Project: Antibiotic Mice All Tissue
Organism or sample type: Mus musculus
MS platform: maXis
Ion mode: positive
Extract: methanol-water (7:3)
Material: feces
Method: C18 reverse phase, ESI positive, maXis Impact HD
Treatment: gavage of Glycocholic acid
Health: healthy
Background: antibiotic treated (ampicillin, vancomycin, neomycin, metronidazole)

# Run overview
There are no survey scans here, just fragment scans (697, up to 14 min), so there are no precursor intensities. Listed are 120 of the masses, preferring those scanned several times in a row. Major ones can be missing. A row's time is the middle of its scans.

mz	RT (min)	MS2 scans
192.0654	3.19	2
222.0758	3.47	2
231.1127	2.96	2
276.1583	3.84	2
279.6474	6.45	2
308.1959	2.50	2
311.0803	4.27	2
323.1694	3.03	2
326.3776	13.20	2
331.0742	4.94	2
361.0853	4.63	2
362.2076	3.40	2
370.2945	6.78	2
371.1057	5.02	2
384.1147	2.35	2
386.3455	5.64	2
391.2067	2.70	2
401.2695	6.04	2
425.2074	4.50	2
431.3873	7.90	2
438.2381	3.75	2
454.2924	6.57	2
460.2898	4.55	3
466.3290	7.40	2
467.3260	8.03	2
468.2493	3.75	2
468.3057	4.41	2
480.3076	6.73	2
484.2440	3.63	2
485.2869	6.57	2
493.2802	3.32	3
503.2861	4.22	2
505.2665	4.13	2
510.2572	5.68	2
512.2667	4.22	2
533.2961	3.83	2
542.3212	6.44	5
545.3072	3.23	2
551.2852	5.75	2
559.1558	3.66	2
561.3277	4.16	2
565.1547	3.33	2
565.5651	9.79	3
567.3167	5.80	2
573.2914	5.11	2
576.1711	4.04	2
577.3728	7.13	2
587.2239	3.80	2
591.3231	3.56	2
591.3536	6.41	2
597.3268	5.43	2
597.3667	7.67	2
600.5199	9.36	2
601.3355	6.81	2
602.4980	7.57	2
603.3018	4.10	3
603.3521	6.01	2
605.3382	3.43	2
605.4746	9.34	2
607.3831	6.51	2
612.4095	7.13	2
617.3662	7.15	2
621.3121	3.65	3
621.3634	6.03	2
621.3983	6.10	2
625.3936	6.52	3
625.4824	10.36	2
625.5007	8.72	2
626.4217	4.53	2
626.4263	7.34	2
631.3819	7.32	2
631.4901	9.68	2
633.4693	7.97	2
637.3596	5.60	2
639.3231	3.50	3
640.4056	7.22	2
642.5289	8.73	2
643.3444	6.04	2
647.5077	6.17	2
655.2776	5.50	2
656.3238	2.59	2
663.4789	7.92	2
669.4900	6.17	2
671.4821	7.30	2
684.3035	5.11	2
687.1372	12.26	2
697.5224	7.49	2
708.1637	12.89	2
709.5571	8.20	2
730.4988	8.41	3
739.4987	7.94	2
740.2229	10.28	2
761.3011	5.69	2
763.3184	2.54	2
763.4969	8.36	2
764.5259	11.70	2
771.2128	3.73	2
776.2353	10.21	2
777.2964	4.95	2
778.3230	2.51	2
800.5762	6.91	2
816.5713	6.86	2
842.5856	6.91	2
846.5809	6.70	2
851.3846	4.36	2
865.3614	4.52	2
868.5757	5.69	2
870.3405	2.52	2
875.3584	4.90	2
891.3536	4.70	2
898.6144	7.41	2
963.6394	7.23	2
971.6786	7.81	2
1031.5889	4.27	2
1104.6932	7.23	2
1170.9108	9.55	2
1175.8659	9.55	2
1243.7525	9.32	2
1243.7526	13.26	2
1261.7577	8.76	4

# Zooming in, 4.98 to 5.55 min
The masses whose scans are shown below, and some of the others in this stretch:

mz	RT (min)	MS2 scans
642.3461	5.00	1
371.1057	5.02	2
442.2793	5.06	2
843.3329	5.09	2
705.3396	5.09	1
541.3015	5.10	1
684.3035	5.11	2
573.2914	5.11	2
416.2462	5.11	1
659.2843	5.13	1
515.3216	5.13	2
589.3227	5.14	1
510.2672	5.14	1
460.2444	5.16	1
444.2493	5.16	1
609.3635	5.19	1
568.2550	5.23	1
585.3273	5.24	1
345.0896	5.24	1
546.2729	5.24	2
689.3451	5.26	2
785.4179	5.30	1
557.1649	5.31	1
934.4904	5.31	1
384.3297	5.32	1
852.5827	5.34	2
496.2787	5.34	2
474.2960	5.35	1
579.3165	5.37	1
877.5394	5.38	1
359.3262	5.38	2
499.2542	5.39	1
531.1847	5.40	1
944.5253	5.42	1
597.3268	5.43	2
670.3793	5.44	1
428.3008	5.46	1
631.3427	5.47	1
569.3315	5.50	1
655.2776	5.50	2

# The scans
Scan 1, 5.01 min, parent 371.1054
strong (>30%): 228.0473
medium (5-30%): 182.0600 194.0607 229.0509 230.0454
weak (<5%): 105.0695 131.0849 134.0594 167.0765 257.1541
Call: Candidate ion formulas, none certain: C19H19N2O4S+ 0.78. The first would be C19H18N2O4S as [M+H]+. If C19H19N2O4S+: fragments: 230.0454 C12H8NO4+, 228.0473 C13H10NOS+, 182.0600 C12H8NO+, 134.0594 C8H8NO+. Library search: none.

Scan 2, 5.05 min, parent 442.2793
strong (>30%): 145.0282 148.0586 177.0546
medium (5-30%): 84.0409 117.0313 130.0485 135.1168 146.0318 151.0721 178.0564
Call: Best ion formula, uncertain: C23H40NO7+.

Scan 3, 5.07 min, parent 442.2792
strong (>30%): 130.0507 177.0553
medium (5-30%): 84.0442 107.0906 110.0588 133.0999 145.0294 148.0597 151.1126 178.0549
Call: Best ion formula, uncertain: C23H40NO7+.

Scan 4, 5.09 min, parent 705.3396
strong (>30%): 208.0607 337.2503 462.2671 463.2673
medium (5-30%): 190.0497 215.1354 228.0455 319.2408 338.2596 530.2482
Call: Formula C38H43F3N6O4 ([M+H]+), rings plus double bonds: 19. No structure assigned.

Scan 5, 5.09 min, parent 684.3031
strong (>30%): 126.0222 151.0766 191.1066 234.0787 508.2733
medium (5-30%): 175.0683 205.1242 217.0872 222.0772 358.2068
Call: Best ion formula, uncertain: C33H50NO12S+. Estimated probability 0.68.
Peak formulas, by exact mass: 126.0222 C2H8NO3S+ | 191.1066 C12H15O2+ | 205.1242 C10H21O2S+ | 217.0872 C16H11N+• | 234.0787 C9H16NO4S+ | 358.2068 C14H32NO9+
Possible structures for C33H49NO12S [M+H]+ (probability): CC(=CCCC1(C)CCc2cc(OC3OC(C(=O)O)C(O)C(O)C3O)c(C)c(C)c2O1)CCC=C(C)CCC(=O)NCCS(=O)(=O)O (in silico) 0.12 | something else 0.88

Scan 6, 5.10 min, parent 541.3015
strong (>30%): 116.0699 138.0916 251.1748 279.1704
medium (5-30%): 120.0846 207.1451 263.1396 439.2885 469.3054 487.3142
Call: Best ion formula, uncertain: C29H41N4O6+. This scan alone may not settle the call. Estimated probability 0.73.
Peak formulas, by exact mass: 116.0699 C5H10NO2+ | 138.0916 C8H12NO+ | 207.1451 C7H19N4O3+ | 251.1748 C14H23N2O2+ | 263.1396 C14H19N2O3+ | 279.1704 C15H23N2O3+ | 469.3054 C28H41N2O4+ loss of CN2O2

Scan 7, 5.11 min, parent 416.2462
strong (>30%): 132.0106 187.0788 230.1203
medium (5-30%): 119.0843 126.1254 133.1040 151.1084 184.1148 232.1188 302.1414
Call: Candidate ion formulas, none certain: C21H38NO5S+ 0.53. The first would be C21H37NO5S as [M+H]+. If C21H38NO5S+: fragments: 302.1414 C14H24NO4S+, 230.1203 C11H20NO2S+, 187.0788 C9H15O2S+, 184.1148 C10H18NS+, 133.1040 C7H17S+, 132.0106 C4H6NO2S+, 119.0843 C9H11+. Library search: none.

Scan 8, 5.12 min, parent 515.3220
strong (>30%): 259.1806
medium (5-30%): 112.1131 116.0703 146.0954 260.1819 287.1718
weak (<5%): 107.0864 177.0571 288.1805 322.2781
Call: C28H43N4O5+; most likely C28H42N4O5 as [M+H]+. No structure assigned. Estimated probability 0.81. Likely class: Carboxylic acids and derivatives.
Peak formulas, by exact mass: 116.0703 C5H10NO2+ | 146.0954 C10H12N+ | 259.1806 C16H23N2O+ | 287.1718 C12H23N4O4+ | 288.1805 C14H26NO5+

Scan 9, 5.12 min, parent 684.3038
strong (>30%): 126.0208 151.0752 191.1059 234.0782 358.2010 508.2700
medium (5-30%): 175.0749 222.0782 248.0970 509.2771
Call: Best ion formula, uncertain: C33H50NO12S+. Estimated probability 0.58.
Peak formulas, by exact mass: 126.0208 C2H8NO3S+ | 151.0752 C9H11O2+ | 175.0749 C11H11O2+ | 191.1059 C12H15O2+ | 222.0782 C8H16NO4S+ | 234.0782 C9H16NO4S+ | 358.2010 C21H28NO4+ | 509.2771 C24H45O9S+
Possible structures for C33H49NO12S [M+H]+ (probability): CC(=CCCC1(C)CCc2cc(OC3OC(C(=O)O)C(O)C(O)C3O)c(C)c(C)c2O1)CCC=C(C)CCC(=O)NCCS(=O)(=O)O (in silico) 0.14 | something else 0.86

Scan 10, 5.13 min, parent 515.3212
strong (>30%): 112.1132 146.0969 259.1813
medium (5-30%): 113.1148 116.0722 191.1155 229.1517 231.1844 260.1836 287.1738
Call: C28H43N4O5+; most likely C28H42N4O5 as [M+H]+. No structure assigned. Estimated probability 0.82. Likely class: Carboxylic acids and derivatives.
Peak formulas, by exact mass: 146.0969 C10H12N+ | 231.1844 C15H23N2+ | 259.1813 C16H23N2O+ | 287.1738 C17H23N2O2+

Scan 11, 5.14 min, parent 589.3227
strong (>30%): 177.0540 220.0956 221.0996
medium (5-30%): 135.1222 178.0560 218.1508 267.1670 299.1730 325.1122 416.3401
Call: Formula: undetermined. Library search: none.

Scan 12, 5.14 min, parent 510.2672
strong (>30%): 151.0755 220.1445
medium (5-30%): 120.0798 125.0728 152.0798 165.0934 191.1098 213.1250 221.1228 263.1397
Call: Best ion formula, uncertain: C24H41NNaO9+. This ion alone may not settle the call. Estimated probability 0.66.
Peak formulas, by exact mass: 120.0798 C8H10N+ | 151.0755 C9H11O2+ | 213.1250 C13H18NaO+ | 220.1445 C14H20O2+•

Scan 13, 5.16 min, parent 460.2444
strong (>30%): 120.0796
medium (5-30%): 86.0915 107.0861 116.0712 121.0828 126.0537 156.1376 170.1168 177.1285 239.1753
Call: Fragments with one fitting formula: 116.0712 C5H10NO2+, 107.0861 C8H11+. Formula: undetermined. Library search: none.

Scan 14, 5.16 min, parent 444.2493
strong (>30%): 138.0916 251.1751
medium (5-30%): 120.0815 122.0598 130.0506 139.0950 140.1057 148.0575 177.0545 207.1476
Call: Fragments with one fitting formula: 138.0916 C8H12NO+, 122.0598 C7H8NO+. Formula: undetermined. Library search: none.

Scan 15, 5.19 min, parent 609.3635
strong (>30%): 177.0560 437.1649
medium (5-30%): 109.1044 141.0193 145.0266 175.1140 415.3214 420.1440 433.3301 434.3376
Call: Precursor loses C6H8O6 to 433.3301. Formula: undetermined. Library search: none.

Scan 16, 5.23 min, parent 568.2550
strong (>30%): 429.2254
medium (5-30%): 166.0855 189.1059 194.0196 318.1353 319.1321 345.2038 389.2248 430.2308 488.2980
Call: C26H43NNaO9S+; most likely C26H43NO9S as [M+Na]+. No structure assigned. This ion alone may not settle the call. Estimated probability 0.88.
Peak formulas, by exact mass: 166.0855 C9H12NO2+ | 319.1321 C16H24NaO3S+ | 488.2980 C26H43NNaO6+ loss of SO3

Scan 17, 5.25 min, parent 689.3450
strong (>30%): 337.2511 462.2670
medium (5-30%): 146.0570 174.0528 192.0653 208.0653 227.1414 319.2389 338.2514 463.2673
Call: Best ion formula, uncertain: C36H53N2O9S+. Estimated probability 0.53.
Peak formulas, by exact mass: 192.0653 C10H10NO3+ | 208.0653 C10H12N2OS+• | 319.2389 C19H31N2O2+
Possible structures for C36H52N2O9S [M+H]+ (probability): CC(CCC(=O)NCCS(=O)(=O)O)C1CCC2C3C(O)CC4CC(OC(=O)CC5C(=O)Nc6ccccc65)CCC4(C)C3CC(O)C12C (in silico) 0.16 | something else 0.84

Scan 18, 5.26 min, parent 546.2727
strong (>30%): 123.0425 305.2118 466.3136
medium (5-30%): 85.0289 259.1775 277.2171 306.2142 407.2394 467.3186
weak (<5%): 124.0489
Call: Elutes with scan 16, and the two masses fit one molecule, C26H43NO9S, as [M+Na]+ there and [M+H]+ here. That would make the ion C26H44NO9S+.
Peak formulas, by exact mass: 85.0289 C4H5O2+ | 277.2171 C18H29O2+ | 305.2118 C19H29O3+ | 466.3136 C26H44NO6+ loss of SO3
Possible structures for C26H43NO9S [M+H]+ (probability): C[N+](C)(C)CC(CC(=O)[O-])OC(=O)CCCCCCCCCCCCc1cc(O)cc(OS(=O)(=O)O)c1 (in silico) 0.22 | something else 0.78

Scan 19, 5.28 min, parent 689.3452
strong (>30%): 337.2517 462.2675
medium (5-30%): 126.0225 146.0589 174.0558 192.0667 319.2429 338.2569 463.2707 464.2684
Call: Best ion formula, uncertain: C36H53N2O9S+. Estimated probability 0.53.
Peak formulas, by exact mass: 126.0225 C2H8NO3S+ | 146.0589 C9H8NO+ | 319.2429 C24H31+ | 464.2684 C22H42NO7S+
Possible structures for C36H52N2O9S [M+H]+ (probability): CC(CCC(=O)NCCS(=O)(=O)O)C1CCC2C3C(O)CC4CC(OC(=O)CC5C(=O)Nc6ccccc65)CCC4(C)C3CC(O)C12C (in silico) 0.16 | something else 0.84

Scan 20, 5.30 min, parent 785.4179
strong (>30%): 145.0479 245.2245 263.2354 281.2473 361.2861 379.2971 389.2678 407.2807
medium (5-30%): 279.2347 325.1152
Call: Best ion formula, uncertain: C36H65O18+. This scan alone may not settle the call.

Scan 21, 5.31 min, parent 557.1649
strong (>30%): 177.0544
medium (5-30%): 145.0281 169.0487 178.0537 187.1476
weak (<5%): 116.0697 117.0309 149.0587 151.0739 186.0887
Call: The ion is C28H29O12+. Estimated probability 0.91.
Peak formulas, by exact mass: 145.0281 C9H5O2+ | 149.0587 C9H9O2+ | 169.0487 C8H9O4+ | 177.0544 C10H9O3+ | 187.1476 C14H19+

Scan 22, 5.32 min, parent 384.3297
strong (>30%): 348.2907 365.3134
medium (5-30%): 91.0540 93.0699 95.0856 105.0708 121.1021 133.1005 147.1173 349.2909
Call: Fragments with one fitting formula: 147.1173 C11H15+, 133.1005 C10H13+, 95.0856 C7H11+, 93.0699 C7H9+, 91.0540 C7H7+. Commonly read as 91.0540 (benzyl or tropylium), though other structures fit. Formula: undetermined. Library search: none.

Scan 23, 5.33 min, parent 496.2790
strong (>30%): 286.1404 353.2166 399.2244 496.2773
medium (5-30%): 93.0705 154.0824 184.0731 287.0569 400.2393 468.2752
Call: Fragments with one fitting formula: 93.0705 C7H9+. Formula: undetermined. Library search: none.

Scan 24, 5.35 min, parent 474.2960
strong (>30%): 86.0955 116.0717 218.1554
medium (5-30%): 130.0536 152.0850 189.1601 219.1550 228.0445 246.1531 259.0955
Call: Best ion formula, uncertain: C26H40N3O5+. This scan alone may not settle the call.

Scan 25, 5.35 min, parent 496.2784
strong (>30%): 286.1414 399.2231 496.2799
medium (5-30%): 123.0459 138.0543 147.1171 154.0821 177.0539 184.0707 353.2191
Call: Fragments with one fitting formula: 147.1171 C11H15+. Formula: undetermined. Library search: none.

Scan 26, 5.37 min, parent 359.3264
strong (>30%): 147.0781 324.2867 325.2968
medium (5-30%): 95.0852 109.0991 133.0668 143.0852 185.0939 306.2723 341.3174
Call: Best ion formula, uncertain: C20H43N2O3+. This spectrum alone may not be enough to confirm it.

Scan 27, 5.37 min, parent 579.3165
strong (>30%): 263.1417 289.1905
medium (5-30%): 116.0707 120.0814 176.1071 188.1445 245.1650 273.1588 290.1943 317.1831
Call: C32H43N4O6+; most likely C32H42N4O6 as [M+H]+. No structure assigned. Estimated probability 0.80.
Peak formulas, by exact mass: 116.0707 C5H10NO2+ | 120.0814 C8H10N+ | 176.1071 C11H14NO+ | 245.1650 C15H21N2O+ | 263.1417 C19H19O+ | 273.1588 C16H21N2O2+ | 289.1905 C17H25N2O2+

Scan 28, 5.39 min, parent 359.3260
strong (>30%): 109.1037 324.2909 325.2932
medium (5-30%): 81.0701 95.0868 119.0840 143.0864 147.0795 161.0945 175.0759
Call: Best ion formula, uncertain: C20H43N2O3+. This spectrum alone may not be enough to confirm it.

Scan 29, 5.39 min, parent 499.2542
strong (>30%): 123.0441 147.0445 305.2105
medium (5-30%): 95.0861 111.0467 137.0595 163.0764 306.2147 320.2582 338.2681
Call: C25H39O10+; most likely C25H38O10 as [M+H]+. No structure assigned. Estimated probability 0.89.
Peak formulas, by exact mass: 95.0861 C7H11+ | 123.0441 C7H7O2+ | 137.0595 C8H9O2+ | 147.0445 C9H7O2+ | 305.2105 C19H29O3+

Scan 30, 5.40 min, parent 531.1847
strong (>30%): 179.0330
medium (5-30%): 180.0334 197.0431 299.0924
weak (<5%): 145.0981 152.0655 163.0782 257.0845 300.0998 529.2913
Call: C27H31O11+; most likely C27H30O11 as [M+H]+. No structure assigned. Estimated probability 0.76.
Peak formulas, by exact mass: 179.0330 C9H7O4+ | 197.0431 C9H9O5+ | 299.0924 C17H15O5+

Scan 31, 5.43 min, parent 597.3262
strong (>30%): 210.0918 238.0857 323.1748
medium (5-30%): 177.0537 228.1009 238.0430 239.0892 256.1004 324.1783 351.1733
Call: Best ion formula, uncertain: C32H45N4O7+. This ion alone may not settle the call. Estimated probability 0.65.
Peak formulas, by exact mass: 177.0537 C10H9O3+ | 210.0918 C14H12NO+ | 228.1009 C14H14NO2+ | 238.0857 C15H12NO2+ | 323.1748 C20H23N2O2+

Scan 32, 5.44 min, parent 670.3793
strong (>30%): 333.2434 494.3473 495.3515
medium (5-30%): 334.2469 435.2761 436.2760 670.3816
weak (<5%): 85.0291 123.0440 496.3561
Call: C34H56NO12+; most likely C34H55NO12 as [M+H]+. No structure assigned. Estimated probability 0.88.
Peak formulas, by exact mass: 333.2434 C21H33O3+ | 494.3473 C28H48NO6+ | 670.3816 C34H56NO12+ (precursor)
Possible structures for C34H55NO12 [M+H]+ (probability): C[N+](C)(C)CC(CC(=O)[O-])OC(=O)CCCCCCCCCCCCCCc1cc(O)cc(OC2OC(C(=O)O)C(O)C(O)C2O)c1 (in silico) 0.22 | something else 0.78

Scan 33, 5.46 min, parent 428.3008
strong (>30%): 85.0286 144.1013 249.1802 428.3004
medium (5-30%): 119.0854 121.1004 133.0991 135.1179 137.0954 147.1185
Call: Fragments are those of a acylcarnitine. Mass fits CAR 16:2;O2, C23H41NO6, as [M+H]+.
Peak formulas, by exact mass: 85.0286 C4H5O2+ | 119.0854 C9H11+ | 121.1004 C9H13+ | 137.0954 C9H13O+ | 144.1013 C7H14NO2+ | 428.3004 C23H42NO6+ (precursor)

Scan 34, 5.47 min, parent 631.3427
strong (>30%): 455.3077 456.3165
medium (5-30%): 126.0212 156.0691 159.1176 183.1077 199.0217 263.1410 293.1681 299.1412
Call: Best ion formula, uncertain: C33H52NaO10+. This scan alone may not settle the call.

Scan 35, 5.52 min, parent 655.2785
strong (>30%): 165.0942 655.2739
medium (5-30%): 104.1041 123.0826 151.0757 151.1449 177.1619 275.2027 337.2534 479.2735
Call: Fragments with one fitting formula: 151.0757 C9H11O2+. Formula: undetermined. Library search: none.

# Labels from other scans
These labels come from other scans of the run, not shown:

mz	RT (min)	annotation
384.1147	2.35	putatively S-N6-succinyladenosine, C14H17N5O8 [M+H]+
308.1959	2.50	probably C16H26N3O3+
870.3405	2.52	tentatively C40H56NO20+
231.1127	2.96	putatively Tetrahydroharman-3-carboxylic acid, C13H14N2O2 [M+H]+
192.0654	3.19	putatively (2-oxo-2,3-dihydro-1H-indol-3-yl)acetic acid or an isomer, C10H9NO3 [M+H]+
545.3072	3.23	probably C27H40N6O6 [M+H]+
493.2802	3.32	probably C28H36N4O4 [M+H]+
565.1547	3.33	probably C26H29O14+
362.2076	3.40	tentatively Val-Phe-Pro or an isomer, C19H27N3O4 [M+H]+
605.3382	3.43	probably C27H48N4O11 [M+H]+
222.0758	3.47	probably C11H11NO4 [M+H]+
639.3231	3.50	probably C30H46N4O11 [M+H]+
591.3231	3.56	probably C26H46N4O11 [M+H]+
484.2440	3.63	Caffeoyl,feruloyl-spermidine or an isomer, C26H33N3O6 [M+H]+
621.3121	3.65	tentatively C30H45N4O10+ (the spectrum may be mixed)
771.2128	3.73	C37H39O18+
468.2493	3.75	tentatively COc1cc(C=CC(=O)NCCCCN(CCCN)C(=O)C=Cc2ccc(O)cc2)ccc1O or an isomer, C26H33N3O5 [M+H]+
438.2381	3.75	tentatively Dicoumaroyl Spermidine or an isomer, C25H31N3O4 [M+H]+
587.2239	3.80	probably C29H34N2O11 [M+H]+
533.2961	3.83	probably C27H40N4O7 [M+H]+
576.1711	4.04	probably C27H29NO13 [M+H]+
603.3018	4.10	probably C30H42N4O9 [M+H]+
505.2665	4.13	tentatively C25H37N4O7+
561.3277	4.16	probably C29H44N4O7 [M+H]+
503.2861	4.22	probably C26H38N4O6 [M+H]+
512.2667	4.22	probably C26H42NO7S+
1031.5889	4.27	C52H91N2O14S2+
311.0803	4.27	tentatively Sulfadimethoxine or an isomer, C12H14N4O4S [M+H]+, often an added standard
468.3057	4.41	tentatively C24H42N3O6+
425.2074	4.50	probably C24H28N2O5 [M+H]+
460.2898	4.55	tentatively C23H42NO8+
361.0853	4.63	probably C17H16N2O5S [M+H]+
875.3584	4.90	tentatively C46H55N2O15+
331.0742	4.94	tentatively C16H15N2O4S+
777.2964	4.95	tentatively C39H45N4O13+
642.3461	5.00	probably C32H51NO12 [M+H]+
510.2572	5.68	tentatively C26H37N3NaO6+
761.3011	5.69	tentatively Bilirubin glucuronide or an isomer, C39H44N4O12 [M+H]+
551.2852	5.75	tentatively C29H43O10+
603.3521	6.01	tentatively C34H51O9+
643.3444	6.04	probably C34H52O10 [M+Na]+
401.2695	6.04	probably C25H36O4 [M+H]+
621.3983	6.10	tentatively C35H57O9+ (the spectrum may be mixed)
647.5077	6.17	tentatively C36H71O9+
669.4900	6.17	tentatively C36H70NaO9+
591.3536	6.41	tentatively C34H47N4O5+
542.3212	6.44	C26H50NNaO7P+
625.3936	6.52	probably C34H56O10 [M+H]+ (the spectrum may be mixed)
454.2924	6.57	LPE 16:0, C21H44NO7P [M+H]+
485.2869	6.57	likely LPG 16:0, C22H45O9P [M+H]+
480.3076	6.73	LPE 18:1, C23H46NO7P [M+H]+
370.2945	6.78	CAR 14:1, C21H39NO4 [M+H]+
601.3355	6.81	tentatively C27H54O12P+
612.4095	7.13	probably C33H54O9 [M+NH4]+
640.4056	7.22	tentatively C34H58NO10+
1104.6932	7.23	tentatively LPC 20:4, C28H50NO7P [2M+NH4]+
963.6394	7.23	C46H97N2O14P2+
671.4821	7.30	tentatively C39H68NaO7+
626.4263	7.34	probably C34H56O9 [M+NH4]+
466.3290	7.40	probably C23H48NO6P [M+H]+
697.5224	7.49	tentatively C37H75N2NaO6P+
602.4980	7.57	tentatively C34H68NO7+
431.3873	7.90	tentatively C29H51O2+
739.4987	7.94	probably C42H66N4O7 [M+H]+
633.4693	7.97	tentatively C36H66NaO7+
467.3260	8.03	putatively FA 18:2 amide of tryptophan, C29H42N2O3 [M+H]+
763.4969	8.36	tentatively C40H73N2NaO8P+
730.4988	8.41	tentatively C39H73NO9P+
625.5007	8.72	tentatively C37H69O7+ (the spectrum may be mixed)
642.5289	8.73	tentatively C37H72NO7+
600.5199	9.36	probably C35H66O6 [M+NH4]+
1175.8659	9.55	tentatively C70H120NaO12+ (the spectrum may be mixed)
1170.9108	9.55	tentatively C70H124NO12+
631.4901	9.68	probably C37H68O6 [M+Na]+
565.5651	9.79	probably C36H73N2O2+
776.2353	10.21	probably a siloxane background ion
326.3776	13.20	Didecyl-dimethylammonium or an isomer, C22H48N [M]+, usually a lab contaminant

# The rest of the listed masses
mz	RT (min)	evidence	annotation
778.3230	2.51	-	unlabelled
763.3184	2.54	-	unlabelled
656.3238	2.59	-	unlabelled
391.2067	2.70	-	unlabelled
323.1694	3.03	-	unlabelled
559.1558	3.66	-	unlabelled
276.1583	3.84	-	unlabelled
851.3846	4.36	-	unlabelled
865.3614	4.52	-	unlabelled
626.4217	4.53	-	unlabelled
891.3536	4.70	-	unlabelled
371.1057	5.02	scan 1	unlabelled
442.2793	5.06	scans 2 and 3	tentatively C23H40NO7+
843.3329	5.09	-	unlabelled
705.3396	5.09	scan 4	probably C38H43F3N6O4 [M+H]+
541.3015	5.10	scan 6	tentatively C29H41N4O6+
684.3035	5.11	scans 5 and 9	tentatively C33H50NO12S+
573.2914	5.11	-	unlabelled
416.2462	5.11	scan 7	unlabelled
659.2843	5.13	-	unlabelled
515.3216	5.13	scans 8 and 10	probably C28H42N4O5 [M+H]+
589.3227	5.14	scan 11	unlabelled
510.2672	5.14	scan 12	tentatively C24H41NNaO9+
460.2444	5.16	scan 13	unlabelled
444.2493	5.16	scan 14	unlabelled
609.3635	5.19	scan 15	unlabelled
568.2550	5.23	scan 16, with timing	probably [M+Na]+ of the molecule that gives 546.2729 (C26H43NO9S)
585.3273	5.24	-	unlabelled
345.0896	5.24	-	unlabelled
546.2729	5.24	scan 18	probably C26H43NO9S [M+H]+
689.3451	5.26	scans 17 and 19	tentatively C36H53N2O9S+
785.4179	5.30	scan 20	tentatively C36H65O18+
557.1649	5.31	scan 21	C28H29O12+
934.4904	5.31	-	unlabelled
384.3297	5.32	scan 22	unlabelled
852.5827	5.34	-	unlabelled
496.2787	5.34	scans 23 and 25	unlabelled
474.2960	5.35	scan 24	tentatively C26H40N3O5+
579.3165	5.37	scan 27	probably C32H42N4O6 [M+H]+
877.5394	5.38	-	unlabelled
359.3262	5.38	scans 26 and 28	tentatively C20H43N2O3+
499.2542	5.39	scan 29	probably C25H38O10 [M+H]+
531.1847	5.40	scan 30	probably C27H30O11 [M+H]+
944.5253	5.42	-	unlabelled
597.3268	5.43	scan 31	tentatively C32H45N4O7+
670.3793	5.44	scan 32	probably C34H55NO12 [M+H]+
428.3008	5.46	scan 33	CAR 16:2;O2, C23H41NO6 [M+H]+
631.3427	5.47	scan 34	tentatively C33H52NaO10+
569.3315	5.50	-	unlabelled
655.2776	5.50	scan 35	unlabelled
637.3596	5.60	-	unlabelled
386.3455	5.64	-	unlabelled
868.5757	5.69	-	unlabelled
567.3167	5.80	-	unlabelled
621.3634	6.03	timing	probably [M+H]+ of the molecule that gives 643.3444 (C34H52O10)
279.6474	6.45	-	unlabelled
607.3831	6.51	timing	probably [M+H-H2O]+ of the molecule that gives 625.3936 (C34H56O10)
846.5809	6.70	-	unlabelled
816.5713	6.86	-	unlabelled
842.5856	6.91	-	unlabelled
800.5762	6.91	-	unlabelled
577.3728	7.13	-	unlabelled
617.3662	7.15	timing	probably [M+Na]+ of the molecule that gives 612.4095 (C33H54O9)
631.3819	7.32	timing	probably [M+Na]+ of the molecule that gives 626.4263 (C34H56O9)
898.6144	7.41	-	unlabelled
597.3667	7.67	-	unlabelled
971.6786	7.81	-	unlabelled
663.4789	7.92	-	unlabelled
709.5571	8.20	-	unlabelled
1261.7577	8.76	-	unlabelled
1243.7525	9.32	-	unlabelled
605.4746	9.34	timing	probably [M+Na]+ of the molecule that gives 600.5199 (C35H66O6)
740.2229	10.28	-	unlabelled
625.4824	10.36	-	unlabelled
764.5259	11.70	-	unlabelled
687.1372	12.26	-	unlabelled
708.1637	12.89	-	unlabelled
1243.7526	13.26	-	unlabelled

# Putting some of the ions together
- At 5.24 min, 2 masses probably come from one molecule, C26H43NO9S: 546.2729 [M+H]+ and 568.2550 [M+Na]+.
- At 6.04 min, 2 masses probably come from one molecule, C34H52O10: 643.3444 [M+Na]+ and 621.3634 [M+H]+.
- At 6.52 min, 2 masses probably come from one molecule, C34H56O10: 625.3936 [M+H]+ and 607.3831 [M+H-H2O]+.
- At 7.13 min, 2 masses probably come from one molecule, C33H54O9: 612.4095 [M+NH4]+ and 617.3662 [M+Na]+.
- At 7.34 min, 2 masses probably come from one molecule, C34H56O9: 626.4263 [M+NH4]+ and 631.3819 [M+Na]+.
- At 9.36 min, 2 masses probably come from one molecule, C35H66O6: 600.5199 [M+NH4]+ and 605.4746 [M+Na]+.